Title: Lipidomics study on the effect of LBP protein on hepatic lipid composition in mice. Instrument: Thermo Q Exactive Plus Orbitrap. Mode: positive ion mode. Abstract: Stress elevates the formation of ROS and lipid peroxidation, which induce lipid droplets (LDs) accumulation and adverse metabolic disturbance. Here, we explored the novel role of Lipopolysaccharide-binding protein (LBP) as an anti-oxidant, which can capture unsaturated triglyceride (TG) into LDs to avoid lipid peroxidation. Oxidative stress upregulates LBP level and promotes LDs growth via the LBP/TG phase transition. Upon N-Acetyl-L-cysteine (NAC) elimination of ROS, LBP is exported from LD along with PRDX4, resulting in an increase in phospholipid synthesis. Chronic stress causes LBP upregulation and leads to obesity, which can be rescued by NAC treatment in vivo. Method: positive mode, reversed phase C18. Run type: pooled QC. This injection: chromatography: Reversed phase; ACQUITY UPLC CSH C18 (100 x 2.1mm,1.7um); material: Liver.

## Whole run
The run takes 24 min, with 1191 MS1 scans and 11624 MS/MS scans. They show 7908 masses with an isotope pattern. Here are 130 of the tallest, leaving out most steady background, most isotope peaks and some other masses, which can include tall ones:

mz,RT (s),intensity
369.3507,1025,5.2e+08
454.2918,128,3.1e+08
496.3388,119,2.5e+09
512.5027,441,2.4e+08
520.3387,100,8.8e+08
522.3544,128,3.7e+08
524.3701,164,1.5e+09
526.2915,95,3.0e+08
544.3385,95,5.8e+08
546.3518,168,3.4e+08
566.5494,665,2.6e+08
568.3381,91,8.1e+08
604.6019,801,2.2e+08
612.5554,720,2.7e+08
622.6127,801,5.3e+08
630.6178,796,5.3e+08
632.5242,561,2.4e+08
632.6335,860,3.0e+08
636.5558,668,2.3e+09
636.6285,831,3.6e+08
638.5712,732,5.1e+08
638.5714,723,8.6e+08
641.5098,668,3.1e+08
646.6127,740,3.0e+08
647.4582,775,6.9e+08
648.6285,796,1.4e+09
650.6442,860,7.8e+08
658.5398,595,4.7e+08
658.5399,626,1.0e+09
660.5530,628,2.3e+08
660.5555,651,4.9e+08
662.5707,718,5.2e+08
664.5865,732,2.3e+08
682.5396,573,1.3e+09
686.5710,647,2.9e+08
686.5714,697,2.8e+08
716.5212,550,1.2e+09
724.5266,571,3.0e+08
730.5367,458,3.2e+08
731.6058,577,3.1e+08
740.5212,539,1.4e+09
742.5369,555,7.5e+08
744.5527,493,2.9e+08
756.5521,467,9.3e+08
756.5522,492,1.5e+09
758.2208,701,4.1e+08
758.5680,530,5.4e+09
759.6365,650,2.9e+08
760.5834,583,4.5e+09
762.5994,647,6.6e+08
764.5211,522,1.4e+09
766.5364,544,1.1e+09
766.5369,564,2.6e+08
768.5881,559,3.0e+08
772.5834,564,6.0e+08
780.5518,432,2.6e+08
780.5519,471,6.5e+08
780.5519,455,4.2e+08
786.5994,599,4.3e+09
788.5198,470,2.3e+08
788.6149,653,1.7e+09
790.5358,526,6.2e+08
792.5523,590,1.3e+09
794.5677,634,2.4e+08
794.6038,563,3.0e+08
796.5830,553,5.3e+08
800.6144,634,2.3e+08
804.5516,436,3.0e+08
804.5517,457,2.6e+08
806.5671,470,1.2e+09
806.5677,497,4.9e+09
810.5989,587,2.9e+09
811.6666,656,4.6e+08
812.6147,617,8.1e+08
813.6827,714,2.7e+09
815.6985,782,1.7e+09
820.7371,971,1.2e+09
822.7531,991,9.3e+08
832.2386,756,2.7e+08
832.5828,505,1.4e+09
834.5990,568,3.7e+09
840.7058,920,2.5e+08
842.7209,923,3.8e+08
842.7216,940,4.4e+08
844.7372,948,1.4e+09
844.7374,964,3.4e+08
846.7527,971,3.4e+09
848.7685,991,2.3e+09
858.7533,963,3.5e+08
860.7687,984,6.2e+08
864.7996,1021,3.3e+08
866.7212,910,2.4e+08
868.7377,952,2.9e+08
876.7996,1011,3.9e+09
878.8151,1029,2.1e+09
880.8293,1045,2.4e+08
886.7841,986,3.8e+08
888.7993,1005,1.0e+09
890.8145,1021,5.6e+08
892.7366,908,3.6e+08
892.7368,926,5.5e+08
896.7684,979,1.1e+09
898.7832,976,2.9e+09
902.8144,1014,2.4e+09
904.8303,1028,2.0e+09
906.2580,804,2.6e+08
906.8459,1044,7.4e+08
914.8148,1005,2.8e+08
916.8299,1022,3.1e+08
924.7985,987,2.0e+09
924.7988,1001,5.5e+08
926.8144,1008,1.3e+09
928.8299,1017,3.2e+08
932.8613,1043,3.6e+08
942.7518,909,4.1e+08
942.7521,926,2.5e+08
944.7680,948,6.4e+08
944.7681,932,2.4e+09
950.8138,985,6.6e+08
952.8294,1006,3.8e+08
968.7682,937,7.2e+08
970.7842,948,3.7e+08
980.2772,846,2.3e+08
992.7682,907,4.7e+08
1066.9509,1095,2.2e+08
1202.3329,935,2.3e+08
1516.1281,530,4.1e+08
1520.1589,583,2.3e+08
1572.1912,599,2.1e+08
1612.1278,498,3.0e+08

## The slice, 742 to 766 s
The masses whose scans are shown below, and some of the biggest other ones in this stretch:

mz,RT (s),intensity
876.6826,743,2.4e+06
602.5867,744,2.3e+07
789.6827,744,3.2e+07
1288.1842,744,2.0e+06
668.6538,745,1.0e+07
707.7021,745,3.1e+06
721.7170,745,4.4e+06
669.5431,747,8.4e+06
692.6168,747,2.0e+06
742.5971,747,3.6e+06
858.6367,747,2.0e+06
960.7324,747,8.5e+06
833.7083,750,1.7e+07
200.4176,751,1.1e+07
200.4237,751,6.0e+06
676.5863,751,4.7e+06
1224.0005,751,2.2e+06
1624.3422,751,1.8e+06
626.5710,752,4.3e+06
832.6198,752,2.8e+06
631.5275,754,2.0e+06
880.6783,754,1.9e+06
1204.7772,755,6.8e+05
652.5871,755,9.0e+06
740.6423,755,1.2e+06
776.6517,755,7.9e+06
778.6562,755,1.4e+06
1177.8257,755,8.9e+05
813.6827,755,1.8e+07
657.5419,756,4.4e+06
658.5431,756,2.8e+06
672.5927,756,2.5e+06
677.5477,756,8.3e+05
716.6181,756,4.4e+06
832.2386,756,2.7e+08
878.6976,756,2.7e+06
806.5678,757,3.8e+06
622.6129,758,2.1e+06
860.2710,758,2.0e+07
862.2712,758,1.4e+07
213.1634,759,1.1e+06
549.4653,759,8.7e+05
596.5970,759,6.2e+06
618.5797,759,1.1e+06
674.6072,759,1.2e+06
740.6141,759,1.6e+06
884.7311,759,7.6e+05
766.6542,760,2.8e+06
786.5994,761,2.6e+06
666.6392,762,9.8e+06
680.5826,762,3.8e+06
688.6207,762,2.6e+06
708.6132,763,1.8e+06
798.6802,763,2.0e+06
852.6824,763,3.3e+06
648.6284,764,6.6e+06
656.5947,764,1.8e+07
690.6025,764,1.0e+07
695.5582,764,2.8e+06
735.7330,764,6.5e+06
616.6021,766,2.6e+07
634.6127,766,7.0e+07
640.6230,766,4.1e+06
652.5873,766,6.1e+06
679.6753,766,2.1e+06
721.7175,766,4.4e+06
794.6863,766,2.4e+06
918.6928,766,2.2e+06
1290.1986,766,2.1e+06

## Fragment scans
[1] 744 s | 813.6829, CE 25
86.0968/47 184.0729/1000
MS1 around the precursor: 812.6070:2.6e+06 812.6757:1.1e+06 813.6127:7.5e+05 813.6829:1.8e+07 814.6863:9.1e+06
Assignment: Lipid SM 42:2;O2 (C47H93N2O6P, [M+H]+); chains and positions are not fixed. Estimated probability 0.98.
Peak formulas, by exact mass:
- m/z 184.0729 C5H15NO4P+
- m/z 86.0968 C5H12N+

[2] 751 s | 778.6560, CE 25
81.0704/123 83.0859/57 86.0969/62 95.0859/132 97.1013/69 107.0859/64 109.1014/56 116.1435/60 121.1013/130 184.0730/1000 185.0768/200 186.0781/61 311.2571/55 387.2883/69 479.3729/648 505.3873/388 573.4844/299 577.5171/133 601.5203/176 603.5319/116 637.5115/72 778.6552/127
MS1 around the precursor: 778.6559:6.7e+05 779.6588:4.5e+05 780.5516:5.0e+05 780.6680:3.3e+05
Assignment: Probably PC O-36:0, C44H90NO7P, as [M+H]+. What was isolated is the M+2 isotope of that ion. Estimated probability 0.80.

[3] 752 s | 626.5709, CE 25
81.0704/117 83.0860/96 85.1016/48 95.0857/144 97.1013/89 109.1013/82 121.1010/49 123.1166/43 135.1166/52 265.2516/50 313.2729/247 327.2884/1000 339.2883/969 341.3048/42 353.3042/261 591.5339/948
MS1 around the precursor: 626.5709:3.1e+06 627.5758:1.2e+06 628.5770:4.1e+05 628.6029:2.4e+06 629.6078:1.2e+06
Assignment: DG 17:0_18:1, C38H72O5, [M+NH4]+; diacylglycerol by its class-specific fragments.
Peak formulas, by exact mass:
- m/z 591.5339 C38H71O4+
- m/z 353.3042 C22H41O3+
- m/z 341.3048 C21H41O3+
- m/z 135.1166 C10H15+
- m/z 123.1166 C9H15+
- m/z 121.1010 C9H13+
- m/z 109.1013 C8H13+
- m/z 97.1013 C7H13+
- m/z 95.0857 C7H11+
- m/z 85.1016 C6H13+
- m/z 83.0860 C6H11+
- m/z 81.0704 C6H9+

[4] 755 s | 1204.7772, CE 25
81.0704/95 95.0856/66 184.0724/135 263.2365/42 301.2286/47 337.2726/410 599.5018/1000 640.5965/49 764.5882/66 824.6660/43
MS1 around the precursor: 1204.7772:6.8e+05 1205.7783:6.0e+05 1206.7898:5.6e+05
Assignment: Low-mass fragments fit 95.0856 C7H11+, 81.0704 C6H9+. No confident formula. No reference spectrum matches.

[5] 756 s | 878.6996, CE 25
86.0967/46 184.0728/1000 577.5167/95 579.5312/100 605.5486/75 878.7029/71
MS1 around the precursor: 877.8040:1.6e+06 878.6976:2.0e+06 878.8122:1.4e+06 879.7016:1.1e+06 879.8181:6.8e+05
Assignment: Level 3: PC O-44:5 | C52H96NO7P | [M+H]+.
Peak formulas, by exact mass:
- m/z 878.7029 C52H97NO7P+ precursor
- m/z 184.0728 C5H15NO4P+
- m/z 86.0967 C5H12N+

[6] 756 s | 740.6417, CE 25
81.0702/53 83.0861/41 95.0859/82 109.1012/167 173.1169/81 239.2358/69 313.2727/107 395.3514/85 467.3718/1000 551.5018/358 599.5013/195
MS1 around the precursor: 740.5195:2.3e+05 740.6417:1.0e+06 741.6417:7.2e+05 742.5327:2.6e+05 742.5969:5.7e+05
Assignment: Low-mass fragments fit 109.1012 C8H13+, 95.0859 C7H11+, 81.0702 C6H9+. No confident formula. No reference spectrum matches.

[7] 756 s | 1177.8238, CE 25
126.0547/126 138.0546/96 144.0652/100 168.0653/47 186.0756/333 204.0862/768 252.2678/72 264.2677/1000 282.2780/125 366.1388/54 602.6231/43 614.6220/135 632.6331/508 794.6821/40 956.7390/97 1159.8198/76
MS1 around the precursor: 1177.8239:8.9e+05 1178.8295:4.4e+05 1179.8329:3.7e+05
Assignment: The ion is C62H117N2O18+.

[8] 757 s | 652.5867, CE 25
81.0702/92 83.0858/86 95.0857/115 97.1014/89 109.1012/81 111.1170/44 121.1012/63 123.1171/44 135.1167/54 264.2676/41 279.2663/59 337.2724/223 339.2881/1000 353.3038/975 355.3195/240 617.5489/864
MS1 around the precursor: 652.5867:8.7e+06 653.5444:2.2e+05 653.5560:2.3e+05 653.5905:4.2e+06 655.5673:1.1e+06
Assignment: Lipid: DG 18:1_19:1 (C40H74O5, [M+NH4]+).
Peak formulas, by exact mass:
- m/z 135.1167 C10H15+
- m/z 123.1171 C9H15+
- m/z 121.1012 C9H13+
- m/z 111.1170 C8H15+
- m/z 109.1012 C8H13+
- m/z 97.1014 C7H13+
- m/z 95.0857 C7H11+
- m/z 83.0858 C6H11+
- m/z 81.0702 C6H9+

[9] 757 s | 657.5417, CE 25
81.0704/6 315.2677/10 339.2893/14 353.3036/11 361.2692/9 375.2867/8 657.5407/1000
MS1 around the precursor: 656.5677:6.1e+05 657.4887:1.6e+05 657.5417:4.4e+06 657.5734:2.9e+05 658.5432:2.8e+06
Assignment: Elutes with scan 8, and together they fit one molecule, C40H74O5, as [M+NH4]+ there and [M+Na]+ here. So this ion is probably C40H74NaO5+.
Peak formulas, by exact mass:
- m/z 657.5407 C40H74NaO5+ precursor
- m/z 375.2867 C22H40NaO3+
- m/z 353.3036 C20H42NaO3+
- m/z 339.2893 C21H39O3+
- m/z 81.0704 C6H9+

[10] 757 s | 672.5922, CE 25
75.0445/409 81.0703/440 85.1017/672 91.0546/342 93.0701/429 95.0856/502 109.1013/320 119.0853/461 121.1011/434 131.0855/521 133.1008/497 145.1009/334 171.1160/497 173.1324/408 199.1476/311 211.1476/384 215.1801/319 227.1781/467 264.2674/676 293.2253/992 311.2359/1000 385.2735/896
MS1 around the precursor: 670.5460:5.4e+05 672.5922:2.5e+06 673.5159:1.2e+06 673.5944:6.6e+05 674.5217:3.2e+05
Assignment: The ion is C43H78NO4+. Estimated probability 0.96. Likely class: Glycerolipids.
Peak formulas, by exact mass:
- m/z 215.1801 C16H23+
- m/z 199.1476 C15H19+
- m/z 173.1324 C13H17+
- m/z 145.1009 C11H13+
- m/z 133.1008 C10H13+
- m/z 131.0855 C10H11+
- m/z 121.1011 C9H13+
- m/z 119.0853 C9H11+
- m/z 109.1013 C8H13+
- m/z 95.0856 C7H11+
- m/z 93.0701 C7H9+
- m/z 91.0546 C7H7+
- m/z 85.1017 C6H13+
- m/z 81.0703 C6H9+
- m/z 75.0445 C3H7O2+

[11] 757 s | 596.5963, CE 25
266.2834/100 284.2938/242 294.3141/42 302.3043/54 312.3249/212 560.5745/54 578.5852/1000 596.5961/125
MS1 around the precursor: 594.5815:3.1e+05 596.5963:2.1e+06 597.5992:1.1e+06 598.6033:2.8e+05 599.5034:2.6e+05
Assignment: Tentative composition C38H78NO3+. This spectrum alone may not be enough to confirm it.

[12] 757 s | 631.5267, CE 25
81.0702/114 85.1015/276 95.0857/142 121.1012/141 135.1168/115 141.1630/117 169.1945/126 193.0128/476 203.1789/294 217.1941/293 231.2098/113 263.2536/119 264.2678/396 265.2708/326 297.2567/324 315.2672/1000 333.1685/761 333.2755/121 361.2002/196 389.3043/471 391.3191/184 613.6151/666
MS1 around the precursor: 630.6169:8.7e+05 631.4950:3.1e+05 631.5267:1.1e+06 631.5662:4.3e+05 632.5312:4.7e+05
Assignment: Appears at about the same time as scan 3, and the two masses fit one molecule, C38H72O5, as [M+NH4]+ there and [M+Na]+ here. So this ion is probably C38H72NaO5+.
Peak formulas, by exact mass:
- m/z 391.3191 C23H44NaO3+
- m/z 389.3043 C23H42NaO3+
- m/z 315.2672 C20H36NaO+
- m/z 203.1789 C15H23+
- m/z 169.1945 C12H25+
- m/z 135.1168 C10H15+
- m/z 121.1012 C9H13+
- m/z 95.0857 C7H11+
- m/z 85.1015 C6H13+
- m/z 81.0702 C6H9+

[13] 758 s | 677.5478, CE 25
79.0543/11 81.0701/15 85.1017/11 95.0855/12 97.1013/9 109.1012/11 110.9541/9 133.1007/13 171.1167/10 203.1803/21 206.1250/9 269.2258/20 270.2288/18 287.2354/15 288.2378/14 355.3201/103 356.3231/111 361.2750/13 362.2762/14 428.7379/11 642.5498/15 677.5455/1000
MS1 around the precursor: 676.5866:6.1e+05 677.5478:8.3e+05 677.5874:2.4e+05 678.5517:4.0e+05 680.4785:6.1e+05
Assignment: The ion is C43H74NaO4+. Estimated probability 0.94. Likely class: Glycerolipids. This ion alone may not settle the call.
Peak formulas, by exact mass:
- m/z 677.5455 C43H74NaO4+ precursor
- m/z 361.2750 C23H37O3+
- m/z 355.3201 C22H43O3+
- m/z 287.2354 C18H32NaO+
- m/z 203.1803 C15H23+
- m/z 171.1167 C13H15+
- m/z 133.1007 C10H13+
- m/z 109.1012 C8H13+
- m/z 97.1013 C7H13+
- m/z 95.0855 C7H11+
- m/z 85.1017 C6H13+
- m/z 81.0701 C6H9+
- m/z 79.0543 C6H7+

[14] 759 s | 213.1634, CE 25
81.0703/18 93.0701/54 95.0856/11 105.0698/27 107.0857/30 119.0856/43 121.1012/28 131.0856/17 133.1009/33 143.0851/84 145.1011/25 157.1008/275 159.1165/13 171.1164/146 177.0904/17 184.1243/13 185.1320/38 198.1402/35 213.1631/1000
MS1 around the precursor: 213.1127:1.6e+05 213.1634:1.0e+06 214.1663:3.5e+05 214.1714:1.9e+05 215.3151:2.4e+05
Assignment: Tentative composition C16H21+. Estimated probability 0.80.
Peak formulas, by exact mass:
- m/z 213.1631 C16H21+ precursor
- m/z 198.1402 C15H18+•
- m/z 185.1320 C14H17+
- m/z 171.1164 C13H15+
- m/z 159.1165 C12H15+
- m/z 157.1008 C12H13+
- m/z 145.1011 C11H13+
- m/z 143.0851 C11H11+
- m/z 133.1009 C10H13+
- m/z 131.0856 C10H11+
- m/z 121.1012 C9H13+
- m/z 119.0856 C9H11+
- m/z 107.0857 C8H11+
- m/z 105.0698 C8H9+
- m/z 95.0856 C7H11+
- m/z 93.0701 C7H9+
- m/z 81.0703 C6H9+

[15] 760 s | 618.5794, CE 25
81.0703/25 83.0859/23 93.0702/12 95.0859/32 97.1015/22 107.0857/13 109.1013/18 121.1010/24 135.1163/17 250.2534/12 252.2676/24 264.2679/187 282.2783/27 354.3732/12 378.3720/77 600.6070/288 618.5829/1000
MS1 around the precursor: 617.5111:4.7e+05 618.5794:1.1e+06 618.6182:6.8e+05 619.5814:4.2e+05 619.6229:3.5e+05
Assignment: The ion is C38H77NNaO3+. Estimated probability 0.98. Likely class: Sphingolipids. This ion alone may not settle the call.
Peak formulas, by exact mass:
- m/z 618.5829 C38H77NNaO3+ precursor
- m/z 378.3720 C23H49NNaO+
- m/z 354.3732 C23H48NO+
- m/z 264.2679 C16H35NNa+
- m/z 250.2534 C17H32N+
- m/z 135.1163 C10H15+
- m/z 121.1010 C9H13+
- m/z 109.1013 C8H13+
- m/z 107.0857 C8H11+
- m/z 97.1015 C7H13+
- m/z 95.0859 C7H11+
- m/z 93.0702 C7H9+
- m/z 83.0859 C6H11+
- m/z 81.0703 C6H9+

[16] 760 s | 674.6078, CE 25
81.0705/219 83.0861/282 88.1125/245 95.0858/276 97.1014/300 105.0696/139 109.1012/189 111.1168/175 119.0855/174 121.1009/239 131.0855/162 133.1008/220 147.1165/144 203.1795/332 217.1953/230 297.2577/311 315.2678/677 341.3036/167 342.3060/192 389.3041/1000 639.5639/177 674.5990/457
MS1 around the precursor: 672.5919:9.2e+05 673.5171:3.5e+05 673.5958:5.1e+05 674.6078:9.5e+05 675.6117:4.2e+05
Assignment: The ion is C43H80NO4+. Estimated probability 0.98. Likely class: Glycerolipids.
Peak formulas, by exact mass:
- m/z 315.2678 C22H35O+
- m/z 297.2577 C22H33+
- m/z 217.1953 C16H25+
- m/z 203.1795 C15H23+
- m/z 147.1165 C11H15+
- m/z 133.1008 C10H13+
- m/z 131.0855 C10H11+
- m/z 121.1009 C9H13+
- m/z 119.0855 C9H11+
- m/z 111.1168 C8H15+
- m/z 109.1012 C8H13+
- m/z 105.0696 C8H9+
- m/z 97.1014 C7H13+
- m/z 95.0858 C7H11+
- m/z 83.0861 C6H11+
- m/z 81.0705 C6H9+

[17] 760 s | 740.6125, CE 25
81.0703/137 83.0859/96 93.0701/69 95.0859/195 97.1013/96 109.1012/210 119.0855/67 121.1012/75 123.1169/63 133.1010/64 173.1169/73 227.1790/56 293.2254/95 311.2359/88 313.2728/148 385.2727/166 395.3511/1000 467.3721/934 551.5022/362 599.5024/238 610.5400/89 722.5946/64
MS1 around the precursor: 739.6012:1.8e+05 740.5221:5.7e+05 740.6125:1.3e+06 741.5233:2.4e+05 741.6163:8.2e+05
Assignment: Tentative composition C47H82NO5+.
Peak formulas, by exact mass:
- m/z 610.5400 C37H72NO5+
- m/z 599.5024 C39H67O4+
- m/z 551.5022 C35H67O4+
- m/z 467.3721 C28H51O5+
- m/z 395.3511 C25H47O3+
- m/z 227.1790 C17H23+
- m/z 173.1169 C9H17O3+
- m/z 133.1010 C10H13+
- m/z 123.1169 C9H15+
- m/z 121.1012 C9H13+
- m/z 119.0855 C9H11+
- m/z 109.1012 C8H13+
- m/z 97.1013 C7H13+
- m/z 95.0859 C7H11+
- m/z 93.0701 C7H9+
- m/z 83.0859 C6H11+
- m/z 81.0703 C6H9+

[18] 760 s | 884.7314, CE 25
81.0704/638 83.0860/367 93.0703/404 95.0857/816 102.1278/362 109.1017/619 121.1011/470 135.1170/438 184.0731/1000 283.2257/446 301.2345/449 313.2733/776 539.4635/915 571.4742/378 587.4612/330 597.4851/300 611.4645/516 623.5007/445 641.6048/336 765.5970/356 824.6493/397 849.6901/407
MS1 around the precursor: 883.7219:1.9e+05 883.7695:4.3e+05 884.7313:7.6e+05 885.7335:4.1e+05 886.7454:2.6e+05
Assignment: Low-mass fragments fit 135.1170 C10H15+, 121.1011 C9H13+, 109.1017 C8H13+, 102.1278 C6H16N+, 95.0857 C7H11+, 93.0703 C7H9+, 83.0860 C6H11+, 81.0704 C6H9+. No confident formula. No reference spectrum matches.

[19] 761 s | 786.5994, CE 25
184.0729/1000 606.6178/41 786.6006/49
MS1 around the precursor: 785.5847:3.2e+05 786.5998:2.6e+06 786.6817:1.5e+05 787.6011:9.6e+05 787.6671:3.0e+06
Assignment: The ion is C44H85NO8P+. Estimated probability 1.00. Likely class: Glycerophospholipids.
Peak formulas, by exact mass:
- m/z 786.6006 C44H85NO8P+ precursor
- m/z 606.6178 C40H80NO2+
- m/z 184.0729 C5H15NO4P+

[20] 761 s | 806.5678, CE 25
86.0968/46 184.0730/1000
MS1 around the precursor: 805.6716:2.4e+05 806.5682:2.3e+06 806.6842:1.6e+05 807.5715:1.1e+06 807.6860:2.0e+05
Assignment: Lipid PC 38:6 (C46H80NO8P, [M+H]+); chains and positions are not fixed. Estimated probability 0.97.
Peak formulas, by exact mass:
- m/z 184.0730 C5H15NO4P+
- m/z 86.0968 C5H12N+

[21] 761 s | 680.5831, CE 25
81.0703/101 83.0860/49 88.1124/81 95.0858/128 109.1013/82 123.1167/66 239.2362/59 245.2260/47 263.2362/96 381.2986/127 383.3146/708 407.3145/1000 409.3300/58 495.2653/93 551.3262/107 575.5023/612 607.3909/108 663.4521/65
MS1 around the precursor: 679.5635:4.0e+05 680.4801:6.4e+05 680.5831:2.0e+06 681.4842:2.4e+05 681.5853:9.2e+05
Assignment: The ion is C41H78NO6+.

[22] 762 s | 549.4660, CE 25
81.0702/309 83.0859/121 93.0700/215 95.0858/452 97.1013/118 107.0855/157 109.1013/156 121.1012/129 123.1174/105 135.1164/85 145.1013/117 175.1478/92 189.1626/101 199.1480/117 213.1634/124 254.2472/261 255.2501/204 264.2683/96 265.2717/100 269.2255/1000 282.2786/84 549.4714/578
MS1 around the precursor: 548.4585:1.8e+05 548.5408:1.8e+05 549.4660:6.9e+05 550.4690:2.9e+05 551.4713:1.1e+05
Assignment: Low-mass fragments fit 145.1013 C11H13+, 123.1174 C9H15+, 121.1012 C9H13+, 109.1013 C8H13+, 107.0855 C8H11+, 97.1013 C7H13+, 95.0858 C7H11+, 93.0700 C7H9+, 83.0859 C6H11+, 81.0702 C6H9+. No confident formula. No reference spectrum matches.

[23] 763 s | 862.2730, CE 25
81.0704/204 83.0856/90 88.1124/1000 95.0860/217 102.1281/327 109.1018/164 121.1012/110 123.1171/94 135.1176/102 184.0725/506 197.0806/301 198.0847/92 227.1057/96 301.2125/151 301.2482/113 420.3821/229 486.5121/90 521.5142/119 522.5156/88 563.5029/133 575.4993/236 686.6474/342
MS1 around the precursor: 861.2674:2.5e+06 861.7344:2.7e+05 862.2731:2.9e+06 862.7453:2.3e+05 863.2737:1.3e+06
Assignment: Low-mass fragments fit 135.1176 C10H15+, 123.1171 C9H15+, 121.1012 C9H13+, 109.1018 C8H13+, 102.1281 C6H16N+, 95.0860 C7H11+, 88.1124 C5H14N+, 83.0856 C6H11+, 81.0704 C6H9+. No confident formula. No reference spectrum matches.

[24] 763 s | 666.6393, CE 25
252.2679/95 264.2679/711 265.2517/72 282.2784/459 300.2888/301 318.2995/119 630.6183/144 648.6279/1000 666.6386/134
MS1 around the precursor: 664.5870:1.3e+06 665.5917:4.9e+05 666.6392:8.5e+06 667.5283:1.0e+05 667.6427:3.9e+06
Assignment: The ion is C42H84NO4+.

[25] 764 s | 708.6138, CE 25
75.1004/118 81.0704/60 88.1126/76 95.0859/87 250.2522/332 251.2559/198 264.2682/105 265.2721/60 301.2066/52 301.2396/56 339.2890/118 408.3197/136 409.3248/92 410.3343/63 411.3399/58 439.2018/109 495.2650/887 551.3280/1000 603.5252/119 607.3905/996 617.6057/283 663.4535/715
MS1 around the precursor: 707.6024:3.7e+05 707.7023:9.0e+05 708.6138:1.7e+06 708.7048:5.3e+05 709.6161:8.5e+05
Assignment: Low-mass fragments fit 95.0859 C7H11+, 88.1126 C5H14N+, 81.0704 C6H9+. No confident formula. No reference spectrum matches.

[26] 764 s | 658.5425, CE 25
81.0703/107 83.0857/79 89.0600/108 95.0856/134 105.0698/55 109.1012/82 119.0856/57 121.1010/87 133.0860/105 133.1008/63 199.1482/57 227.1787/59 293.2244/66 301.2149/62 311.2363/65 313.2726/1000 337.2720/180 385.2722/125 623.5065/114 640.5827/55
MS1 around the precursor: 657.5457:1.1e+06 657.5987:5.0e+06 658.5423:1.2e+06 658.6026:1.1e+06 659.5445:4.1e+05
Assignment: The ion is C41H72NO5+.

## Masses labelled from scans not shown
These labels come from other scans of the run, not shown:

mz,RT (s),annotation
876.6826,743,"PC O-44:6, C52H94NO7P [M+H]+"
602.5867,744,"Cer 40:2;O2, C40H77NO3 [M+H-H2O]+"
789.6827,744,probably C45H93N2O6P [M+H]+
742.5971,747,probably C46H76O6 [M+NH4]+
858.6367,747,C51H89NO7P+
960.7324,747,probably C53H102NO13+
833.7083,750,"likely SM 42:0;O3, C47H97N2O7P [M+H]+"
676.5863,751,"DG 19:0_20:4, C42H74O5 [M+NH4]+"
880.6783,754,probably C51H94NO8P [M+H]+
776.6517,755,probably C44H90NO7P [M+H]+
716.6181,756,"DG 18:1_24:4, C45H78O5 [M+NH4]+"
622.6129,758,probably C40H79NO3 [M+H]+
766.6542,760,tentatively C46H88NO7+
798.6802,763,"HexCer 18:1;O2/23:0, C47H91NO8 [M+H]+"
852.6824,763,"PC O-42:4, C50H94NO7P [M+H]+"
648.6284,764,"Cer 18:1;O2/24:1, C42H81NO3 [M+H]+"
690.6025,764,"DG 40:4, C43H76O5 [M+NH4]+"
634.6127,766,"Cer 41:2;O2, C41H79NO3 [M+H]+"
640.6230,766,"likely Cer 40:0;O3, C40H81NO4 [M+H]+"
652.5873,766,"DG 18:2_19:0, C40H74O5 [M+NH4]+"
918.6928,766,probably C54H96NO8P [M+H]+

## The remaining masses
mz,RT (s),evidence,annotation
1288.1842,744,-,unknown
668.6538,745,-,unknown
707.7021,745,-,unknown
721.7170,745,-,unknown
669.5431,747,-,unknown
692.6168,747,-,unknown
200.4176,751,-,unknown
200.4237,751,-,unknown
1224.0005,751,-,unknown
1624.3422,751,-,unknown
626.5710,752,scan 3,"DG 17:0_18:1, C38H72O5 [M+NH4]+"
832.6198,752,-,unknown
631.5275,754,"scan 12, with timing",probably [M+Na]+ of the molecule that gives 626.5710 (DG 17:0_18:1)
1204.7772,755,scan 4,unknown
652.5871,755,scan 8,"DG 18:1_19:1, C40H74O5 [M+NH4]+"
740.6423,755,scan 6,unknown
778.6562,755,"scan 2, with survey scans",probably an isotope peak of 776.6517
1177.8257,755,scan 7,probably C62H117N2O18+
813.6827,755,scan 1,"SM 42:2;O2, C47H93N2O6P [M+H]+"
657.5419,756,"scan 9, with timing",probably [M+Na]+ of the molecule that gives 652.5871 (DG 18:1_19:1)
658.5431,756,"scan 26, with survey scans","probably an isotope peak of 657.5419, and not the ion that its scan alone suggests"
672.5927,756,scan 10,C43H78NO4+
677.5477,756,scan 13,probably C43H74NaO4+
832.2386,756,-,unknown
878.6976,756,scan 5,"PC O-44:5, C52H96NO7P [M+H]+"
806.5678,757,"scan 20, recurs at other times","PC 38:6, C46H80NO8P [M+H]+ (perhaps background, or a peak's tail)"
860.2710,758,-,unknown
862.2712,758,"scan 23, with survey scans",probably an isotope peak of 860.2710
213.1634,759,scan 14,tentatively C16H21+
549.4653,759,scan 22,unknown
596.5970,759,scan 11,tentatively C38H78NO3+
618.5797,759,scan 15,probably C38H77NNaO3+
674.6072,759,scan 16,C43H80NO4+
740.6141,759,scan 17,tentatively C47H82NO5+
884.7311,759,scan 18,unknown
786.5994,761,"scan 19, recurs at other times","C44H85NO8P+ (perhaps background, or a peak's tail)"
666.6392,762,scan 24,probably C42H84NO4+
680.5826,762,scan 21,probably C41H78NO6+
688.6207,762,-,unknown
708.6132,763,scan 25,unknown
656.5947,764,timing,probably [M+Na]+ of the molecule that gives 634.6127 (Cer 41:2;O2)
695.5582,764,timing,probably [M+Na]+ of the molecule that gives 690.6025 (DG 40:4)
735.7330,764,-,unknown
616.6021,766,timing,probably [M+H-H2O]+ of the molecule that gives 634.6127 (Cer 41:2;O2)
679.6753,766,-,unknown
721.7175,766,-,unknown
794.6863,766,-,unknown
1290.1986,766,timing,probably [2M+Na]+ of the molecule that gives 634.6127 (Cer 41:2;O2)

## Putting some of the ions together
- At 752 s, 2 masses probably come from one molecule, DG 17:0_18:1 (C38H72O5): 626.5710 [M+NH4]+ and 631.5275 [M+Na]+.
- At 755 s, 2 masses probably come from one molecule, DG 18:1_19:1 (C40H74O5): 652.5871 [M+NH4]+ and 657.5419 [M+Na]+.
- At 764 s, 2 masses probably come from one molecule, DG 40:4 (C43H76O5): 690.6025 [M+NH4]+ and 695.5582 [M+Na]+.
- At 766 s, 4 masses probably come from one molecule, Cer 41:2;O2 (C41H79NO3): 634.6127 [M+H]+, 656.5947 [M+Na]+, 616.6021 [M+H-H2O]+ and 1290.1986 [2M+Na]+.